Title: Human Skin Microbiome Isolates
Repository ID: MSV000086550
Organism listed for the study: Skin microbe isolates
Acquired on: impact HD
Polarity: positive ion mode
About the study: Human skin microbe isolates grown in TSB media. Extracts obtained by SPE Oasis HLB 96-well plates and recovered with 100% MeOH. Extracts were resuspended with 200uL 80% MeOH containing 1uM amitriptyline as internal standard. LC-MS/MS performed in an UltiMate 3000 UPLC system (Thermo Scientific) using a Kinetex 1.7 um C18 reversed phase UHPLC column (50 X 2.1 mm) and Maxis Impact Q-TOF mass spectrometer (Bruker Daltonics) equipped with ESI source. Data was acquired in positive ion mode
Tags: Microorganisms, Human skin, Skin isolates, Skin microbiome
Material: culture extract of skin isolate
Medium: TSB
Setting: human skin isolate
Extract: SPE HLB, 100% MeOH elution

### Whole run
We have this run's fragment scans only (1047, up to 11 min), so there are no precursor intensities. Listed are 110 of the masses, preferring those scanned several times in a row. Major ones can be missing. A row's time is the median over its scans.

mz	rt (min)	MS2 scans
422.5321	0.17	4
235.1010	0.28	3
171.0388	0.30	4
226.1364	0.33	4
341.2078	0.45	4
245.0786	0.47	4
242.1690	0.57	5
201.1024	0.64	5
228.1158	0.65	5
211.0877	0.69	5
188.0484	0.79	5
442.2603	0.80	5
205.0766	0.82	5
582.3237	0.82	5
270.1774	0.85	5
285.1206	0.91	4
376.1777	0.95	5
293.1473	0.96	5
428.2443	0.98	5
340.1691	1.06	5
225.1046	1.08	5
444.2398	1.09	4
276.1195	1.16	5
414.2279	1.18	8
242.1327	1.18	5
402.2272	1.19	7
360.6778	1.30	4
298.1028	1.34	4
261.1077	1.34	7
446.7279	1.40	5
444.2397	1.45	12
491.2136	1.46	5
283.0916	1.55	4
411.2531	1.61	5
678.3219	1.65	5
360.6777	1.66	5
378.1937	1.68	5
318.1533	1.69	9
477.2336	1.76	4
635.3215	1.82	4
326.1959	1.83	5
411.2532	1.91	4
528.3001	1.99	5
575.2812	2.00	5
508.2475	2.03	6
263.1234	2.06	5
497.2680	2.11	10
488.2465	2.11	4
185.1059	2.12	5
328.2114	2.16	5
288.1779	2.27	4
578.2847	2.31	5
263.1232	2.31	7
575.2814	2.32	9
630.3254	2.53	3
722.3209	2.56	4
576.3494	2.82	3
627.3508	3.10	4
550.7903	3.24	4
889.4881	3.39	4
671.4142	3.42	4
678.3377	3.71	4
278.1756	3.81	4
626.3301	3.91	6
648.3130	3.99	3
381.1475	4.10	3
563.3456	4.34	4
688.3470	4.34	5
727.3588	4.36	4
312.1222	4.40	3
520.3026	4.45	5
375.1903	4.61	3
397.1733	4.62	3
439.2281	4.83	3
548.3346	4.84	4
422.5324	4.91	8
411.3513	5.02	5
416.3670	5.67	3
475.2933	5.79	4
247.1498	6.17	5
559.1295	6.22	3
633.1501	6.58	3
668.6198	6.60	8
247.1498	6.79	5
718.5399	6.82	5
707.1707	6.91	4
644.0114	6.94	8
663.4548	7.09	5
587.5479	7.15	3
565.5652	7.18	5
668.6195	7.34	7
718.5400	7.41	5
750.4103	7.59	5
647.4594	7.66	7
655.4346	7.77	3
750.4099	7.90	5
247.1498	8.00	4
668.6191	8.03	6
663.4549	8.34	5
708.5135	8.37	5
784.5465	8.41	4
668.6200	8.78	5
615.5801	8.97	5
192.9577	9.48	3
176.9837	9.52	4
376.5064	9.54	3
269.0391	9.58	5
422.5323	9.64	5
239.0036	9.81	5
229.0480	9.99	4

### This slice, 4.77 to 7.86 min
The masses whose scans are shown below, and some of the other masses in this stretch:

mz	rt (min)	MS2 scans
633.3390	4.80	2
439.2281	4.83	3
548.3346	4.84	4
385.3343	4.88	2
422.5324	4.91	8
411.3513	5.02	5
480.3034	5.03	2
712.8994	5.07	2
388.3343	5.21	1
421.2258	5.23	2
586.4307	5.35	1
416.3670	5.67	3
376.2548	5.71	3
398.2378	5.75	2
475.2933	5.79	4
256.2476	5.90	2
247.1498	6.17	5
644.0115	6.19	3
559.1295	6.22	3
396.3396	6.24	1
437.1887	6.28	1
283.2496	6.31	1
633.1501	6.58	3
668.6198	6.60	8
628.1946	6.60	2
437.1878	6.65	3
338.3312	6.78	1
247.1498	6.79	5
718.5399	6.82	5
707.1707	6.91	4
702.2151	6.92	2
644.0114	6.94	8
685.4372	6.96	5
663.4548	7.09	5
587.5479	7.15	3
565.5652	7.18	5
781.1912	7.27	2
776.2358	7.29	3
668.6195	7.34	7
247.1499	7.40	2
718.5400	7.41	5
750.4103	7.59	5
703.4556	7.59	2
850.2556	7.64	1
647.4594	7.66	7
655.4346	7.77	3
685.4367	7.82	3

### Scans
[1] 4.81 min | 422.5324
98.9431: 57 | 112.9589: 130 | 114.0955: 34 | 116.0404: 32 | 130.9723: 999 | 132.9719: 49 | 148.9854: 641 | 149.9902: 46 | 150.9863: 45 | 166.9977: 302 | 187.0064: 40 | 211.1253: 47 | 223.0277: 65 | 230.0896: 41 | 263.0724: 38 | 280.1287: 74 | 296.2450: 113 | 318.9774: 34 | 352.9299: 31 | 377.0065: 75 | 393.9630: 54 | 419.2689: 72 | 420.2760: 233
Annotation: Reads as inorganic or metal-containing ion.

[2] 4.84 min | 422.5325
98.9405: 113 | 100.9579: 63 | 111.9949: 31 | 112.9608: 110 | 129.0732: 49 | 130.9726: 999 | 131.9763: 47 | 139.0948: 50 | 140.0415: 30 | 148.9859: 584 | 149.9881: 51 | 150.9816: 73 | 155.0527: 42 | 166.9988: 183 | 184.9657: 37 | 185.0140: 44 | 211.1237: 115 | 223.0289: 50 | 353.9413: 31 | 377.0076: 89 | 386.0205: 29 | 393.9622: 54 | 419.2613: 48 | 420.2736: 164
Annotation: Reads as inorganic or metal-containing ion.

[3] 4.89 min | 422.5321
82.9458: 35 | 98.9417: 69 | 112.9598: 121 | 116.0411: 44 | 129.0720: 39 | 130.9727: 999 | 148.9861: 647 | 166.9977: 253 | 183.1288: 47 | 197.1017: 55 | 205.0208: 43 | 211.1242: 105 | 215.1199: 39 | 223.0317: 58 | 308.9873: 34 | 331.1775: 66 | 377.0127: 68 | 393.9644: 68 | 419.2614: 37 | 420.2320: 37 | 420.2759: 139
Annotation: Reads as inorganic or metal-containing ion.

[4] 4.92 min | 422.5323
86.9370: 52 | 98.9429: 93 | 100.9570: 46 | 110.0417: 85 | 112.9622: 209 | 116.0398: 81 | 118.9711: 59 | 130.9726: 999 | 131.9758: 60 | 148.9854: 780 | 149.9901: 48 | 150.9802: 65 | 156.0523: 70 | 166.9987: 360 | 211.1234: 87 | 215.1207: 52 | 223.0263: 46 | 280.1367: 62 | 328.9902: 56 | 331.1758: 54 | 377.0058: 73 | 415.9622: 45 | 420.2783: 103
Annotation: Reads as inorganic or metal-containing ion.

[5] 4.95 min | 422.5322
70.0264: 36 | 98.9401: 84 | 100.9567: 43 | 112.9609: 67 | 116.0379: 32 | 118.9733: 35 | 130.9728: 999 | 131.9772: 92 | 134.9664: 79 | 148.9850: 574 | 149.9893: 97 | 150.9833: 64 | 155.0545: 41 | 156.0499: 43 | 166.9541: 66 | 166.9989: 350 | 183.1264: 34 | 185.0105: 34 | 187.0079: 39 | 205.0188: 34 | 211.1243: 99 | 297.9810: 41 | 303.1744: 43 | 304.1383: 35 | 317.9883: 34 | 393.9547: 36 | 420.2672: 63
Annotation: Reads as inorganic or metal-containing ion.

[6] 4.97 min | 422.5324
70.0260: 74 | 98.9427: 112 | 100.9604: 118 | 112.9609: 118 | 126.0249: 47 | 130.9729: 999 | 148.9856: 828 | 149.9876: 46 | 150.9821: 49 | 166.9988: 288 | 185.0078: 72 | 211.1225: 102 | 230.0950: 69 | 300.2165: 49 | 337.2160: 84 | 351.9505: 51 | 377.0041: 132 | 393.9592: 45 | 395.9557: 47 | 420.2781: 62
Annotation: Reads as inorganic or metal-containing ion.

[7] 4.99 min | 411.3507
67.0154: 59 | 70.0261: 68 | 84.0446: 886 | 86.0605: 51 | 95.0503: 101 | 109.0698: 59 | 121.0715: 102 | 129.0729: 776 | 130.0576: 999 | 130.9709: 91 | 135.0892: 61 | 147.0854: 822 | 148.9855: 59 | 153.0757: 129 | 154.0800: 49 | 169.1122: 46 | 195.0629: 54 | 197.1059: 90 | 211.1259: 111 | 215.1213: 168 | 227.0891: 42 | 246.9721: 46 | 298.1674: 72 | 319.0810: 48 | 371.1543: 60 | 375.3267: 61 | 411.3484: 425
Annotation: Low-mass fragments fit 153.0757 C5H13O5+, 86.0605 C4H8NO+, 84.0446 C4H6NO+. No confident formula. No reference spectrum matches.

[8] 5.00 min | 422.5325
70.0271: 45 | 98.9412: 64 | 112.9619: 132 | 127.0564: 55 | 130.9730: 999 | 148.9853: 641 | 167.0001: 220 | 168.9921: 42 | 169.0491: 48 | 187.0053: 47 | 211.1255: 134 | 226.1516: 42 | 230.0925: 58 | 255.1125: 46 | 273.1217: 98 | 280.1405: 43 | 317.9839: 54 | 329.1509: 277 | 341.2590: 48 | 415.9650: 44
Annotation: Reads as inorganic or metal-containing ion.

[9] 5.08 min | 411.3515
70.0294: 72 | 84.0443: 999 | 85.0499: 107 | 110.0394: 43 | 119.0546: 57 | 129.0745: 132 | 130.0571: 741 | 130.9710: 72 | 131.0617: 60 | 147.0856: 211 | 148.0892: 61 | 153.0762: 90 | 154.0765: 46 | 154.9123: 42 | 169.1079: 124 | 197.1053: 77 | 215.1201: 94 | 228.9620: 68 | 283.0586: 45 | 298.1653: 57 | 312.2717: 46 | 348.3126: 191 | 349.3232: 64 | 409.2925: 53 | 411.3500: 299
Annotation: Low-mass fragments fit 169.1079 C7H13N4O+, 84.0443 C4H6NO+. No confident formula. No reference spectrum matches.

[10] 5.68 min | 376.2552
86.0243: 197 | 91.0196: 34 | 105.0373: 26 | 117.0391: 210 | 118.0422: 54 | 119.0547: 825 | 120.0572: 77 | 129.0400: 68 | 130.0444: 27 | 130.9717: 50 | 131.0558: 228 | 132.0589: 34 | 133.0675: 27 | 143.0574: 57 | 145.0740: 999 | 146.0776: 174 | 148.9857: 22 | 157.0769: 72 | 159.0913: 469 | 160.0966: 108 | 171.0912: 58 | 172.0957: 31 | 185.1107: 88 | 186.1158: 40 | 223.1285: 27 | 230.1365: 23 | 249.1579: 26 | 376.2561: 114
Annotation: Low-mass fragments fit 171.0912 C11H11N2+, 159.0913 C10H11N2+. No confident formula. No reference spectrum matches.

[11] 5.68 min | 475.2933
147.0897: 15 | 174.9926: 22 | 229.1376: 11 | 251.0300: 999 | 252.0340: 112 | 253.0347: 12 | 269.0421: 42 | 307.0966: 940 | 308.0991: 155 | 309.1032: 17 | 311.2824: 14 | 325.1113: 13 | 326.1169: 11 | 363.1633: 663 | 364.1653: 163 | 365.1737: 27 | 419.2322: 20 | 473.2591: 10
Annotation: Tentative composition C26H35N8O+. This ion alone may not settle the call. Some main peaks are unassigned, so the spectrum may be mixed.

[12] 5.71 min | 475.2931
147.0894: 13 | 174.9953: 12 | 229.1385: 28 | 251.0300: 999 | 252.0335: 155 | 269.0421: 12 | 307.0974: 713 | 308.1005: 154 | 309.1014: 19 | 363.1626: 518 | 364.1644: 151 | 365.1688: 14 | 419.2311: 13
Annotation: Tentative composition C26H35N8O+. This ion alone may not settle the call. Some main peaks are unassigned, so the spectrum may be mixed.

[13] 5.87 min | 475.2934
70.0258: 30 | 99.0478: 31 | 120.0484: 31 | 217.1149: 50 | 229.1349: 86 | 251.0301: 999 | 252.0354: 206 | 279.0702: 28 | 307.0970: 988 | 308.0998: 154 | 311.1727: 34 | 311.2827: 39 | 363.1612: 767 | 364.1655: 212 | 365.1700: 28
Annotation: Tentative composition C26H35N8O+. This ion alone may not settle the call. Some main peaks are unassigned, so the spectrum may be mixed.

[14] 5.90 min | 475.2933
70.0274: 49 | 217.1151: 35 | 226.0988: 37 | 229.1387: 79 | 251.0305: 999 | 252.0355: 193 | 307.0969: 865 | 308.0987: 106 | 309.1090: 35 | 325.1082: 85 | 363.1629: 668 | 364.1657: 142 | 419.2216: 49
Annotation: Tentative composition C26H35N8O+. This ion alone may not settle the call. Some main peaks are unassigned, so the spectrum may be mixed.

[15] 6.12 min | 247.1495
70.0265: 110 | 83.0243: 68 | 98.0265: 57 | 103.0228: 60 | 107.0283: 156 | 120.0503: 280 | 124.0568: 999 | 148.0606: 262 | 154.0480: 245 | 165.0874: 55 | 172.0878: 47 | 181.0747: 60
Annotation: No confident formula. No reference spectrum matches.

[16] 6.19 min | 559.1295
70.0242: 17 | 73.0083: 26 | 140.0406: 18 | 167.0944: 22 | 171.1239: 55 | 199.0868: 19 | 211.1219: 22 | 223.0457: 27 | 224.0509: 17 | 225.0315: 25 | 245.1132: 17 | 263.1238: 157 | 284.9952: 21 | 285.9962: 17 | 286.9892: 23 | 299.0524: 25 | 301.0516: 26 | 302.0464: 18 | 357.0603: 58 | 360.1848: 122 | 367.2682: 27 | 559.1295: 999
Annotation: Tentative composition C26H25ClN6NaO3S+. A better scan would help confirm this.
Peak assignments:
  140.0406 = C6H8N2S+•
  167.0944 = C6H16ClN2O+
  171.1239 = C7H15N4O+
  299.0524 = C20H11OS+
  559.1295 = precursor
Structure candidates for C26H25ClN6O3S [M+Na]+, most likely first:
  N#CCCN(C1CCCC1)S(=O)(=O)c1ccc(Nc2ncc3c(n2)-c2ccc(Cl)cc2NC(=O)C3)cc1, p=0.08
  [C-]#[N+]CCN(C1CCCC1)S(=O)(=O)c1ccc(Nc2ncc3c(n2)-c2ccc(Cl)cc2NC(=O)C3)cc1, p=0.03
  none of these, p=0.89

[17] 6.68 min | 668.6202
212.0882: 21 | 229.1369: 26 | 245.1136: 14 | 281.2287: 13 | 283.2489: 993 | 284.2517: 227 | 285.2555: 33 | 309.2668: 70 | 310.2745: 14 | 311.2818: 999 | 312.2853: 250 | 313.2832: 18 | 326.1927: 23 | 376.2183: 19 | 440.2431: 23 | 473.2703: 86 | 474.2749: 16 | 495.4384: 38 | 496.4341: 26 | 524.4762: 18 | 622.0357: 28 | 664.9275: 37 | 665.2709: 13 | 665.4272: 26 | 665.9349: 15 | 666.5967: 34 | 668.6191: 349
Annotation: Tentative composition C41H82NO5+. The call may need more than this one scan.

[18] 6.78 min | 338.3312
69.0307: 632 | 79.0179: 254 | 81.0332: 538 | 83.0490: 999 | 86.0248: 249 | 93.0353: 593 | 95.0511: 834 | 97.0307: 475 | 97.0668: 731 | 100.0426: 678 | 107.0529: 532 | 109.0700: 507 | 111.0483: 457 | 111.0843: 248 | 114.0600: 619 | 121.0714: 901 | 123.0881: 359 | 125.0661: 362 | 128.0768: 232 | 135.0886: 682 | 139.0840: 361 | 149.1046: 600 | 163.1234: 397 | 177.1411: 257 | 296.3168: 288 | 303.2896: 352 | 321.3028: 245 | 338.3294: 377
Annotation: Low-mass fragments fit 83.0490 C5H7O+, 81.0332 C5H5O+, 79.0179 C5H3O+. No confident formula. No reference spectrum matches.

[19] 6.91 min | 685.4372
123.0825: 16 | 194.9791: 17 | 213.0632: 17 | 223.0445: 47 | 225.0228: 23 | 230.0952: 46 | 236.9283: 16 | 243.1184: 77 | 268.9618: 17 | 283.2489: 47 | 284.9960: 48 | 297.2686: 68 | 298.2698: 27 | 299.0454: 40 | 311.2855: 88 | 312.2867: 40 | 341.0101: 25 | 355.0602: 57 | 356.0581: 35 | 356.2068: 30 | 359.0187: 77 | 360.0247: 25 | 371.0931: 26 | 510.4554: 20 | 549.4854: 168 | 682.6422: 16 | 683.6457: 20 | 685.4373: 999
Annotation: Ion formula C42H63NaO4P+; adduct and structure open. This ion alone may not settle the call.

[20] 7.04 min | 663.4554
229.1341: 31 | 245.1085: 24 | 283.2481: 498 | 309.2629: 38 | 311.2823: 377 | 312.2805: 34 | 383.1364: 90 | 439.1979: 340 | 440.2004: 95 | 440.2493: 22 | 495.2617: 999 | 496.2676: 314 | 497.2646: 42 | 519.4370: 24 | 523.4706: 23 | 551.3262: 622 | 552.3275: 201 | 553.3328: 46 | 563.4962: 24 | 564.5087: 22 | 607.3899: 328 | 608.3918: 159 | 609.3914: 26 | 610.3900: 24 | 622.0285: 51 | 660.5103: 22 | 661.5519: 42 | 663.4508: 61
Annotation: [M+H]+ of C42H63O4P; best candidate, uncertain: Tris(2,4-di-tert-butylphenyl)phosphate, CC(C)(C)c1ccc(OP(=O)(Oc2ccc(C(C)(C)C)cc2C(C)(C)C)Oc2ccc(C(C)(C)C)cc2C(C)(C)C)c(C(C)(C)C)c1.

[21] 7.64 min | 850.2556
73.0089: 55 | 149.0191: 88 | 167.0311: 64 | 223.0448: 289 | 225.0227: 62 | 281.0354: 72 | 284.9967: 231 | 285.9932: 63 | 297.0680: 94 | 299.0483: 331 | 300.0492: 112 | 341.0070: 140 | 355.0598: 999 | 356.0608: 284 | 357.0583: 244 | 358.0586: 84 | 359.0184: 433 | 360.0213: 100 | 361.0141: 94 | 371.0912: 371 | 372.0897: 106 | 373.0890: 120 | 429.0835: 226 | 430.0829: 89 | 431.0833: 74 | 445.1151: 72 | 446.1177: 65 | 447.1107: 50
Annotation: Tentative composition C42H44NO18+. This ion alone may not settle the call.
Peak assignments:
  223.0448 = C7H11O8+
  284.9967 = C6H7NO12+•
  371.0912 = C23H15O5+
  429.0835 = C24H15NO7+•
  430.0829 = C13H20NO15+
  431.0833 = C17H19O13+

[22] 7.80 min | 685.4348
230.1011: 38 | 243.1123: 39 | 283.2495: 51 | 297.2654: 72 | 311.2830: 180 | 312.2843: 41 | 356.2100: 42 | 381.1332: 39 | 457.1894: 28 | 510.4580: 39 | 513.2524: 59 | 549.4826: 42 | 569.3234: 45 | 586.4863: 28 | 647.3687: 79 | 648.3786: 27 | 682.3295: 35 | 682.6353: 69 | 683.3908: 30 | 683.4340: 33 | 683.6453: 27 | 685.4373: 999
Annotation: Tentative composition C42H63NaO4P+. This ion alone may not settle the call.

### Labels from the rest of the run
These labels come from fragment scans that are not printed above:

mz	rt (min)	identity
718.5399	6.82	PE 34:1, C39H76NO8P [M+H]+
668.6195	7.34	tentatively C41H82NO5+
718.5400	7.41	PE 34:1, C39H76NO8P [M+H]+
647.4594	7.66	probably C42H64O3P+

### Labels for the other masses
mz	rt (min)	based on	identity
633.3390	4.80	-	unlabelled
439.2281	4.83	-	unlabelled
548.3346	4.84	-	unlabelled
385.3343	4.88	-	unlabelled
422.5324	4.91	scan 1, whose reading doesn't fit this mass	unlabelled
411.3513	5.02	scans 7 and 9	unlabelled
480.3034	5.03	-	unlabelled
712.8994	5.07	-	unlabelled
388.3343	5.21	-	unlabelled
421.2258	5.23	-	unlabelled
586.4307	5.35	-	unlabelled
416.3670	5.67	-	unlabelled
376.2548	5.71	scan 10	unlabelled
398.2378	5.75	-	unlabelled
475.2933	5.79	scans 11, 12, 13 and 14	tentatively C26H35N8O+ (the spectrum may be mixed)
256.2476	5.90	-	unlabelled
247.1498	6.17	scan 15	unlabelled
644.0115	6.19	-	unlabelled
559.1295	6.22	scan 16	tentatively C26H25ClN6NaO3S+
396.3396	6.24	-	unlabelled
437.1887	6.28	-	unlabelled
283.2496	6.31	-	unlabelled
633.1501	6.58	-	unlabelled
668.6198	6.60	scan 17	tentatively C41H82NO5+
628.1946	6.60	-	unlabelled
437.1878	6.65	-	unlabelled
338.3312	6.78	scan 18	unlabelled
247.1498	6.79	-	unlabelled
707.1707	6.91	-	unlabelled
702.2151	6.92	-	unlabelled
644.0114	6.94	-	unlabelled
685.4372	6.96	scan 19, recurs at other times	probably C42H63NaO4P+ (perhaps background, or a peak's tail)
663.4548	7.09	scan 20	tentatively Tris(2,4-di-tert-butylphenyl)phosphate, C42H63O4P [M+H]+, usually a lab contaminant
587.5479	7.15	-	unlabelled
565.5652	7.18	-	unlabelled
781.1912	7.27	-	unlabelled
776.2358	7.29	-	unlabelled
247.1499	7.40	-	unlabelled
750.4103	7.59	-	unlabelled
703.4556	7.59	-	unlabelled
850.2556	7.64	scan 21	tentatively C42H44NO18+
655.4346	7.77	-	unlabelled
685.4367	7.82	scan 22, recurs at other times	tentatively C42H63NaO4P+ (perhaps background, or a peak's tail)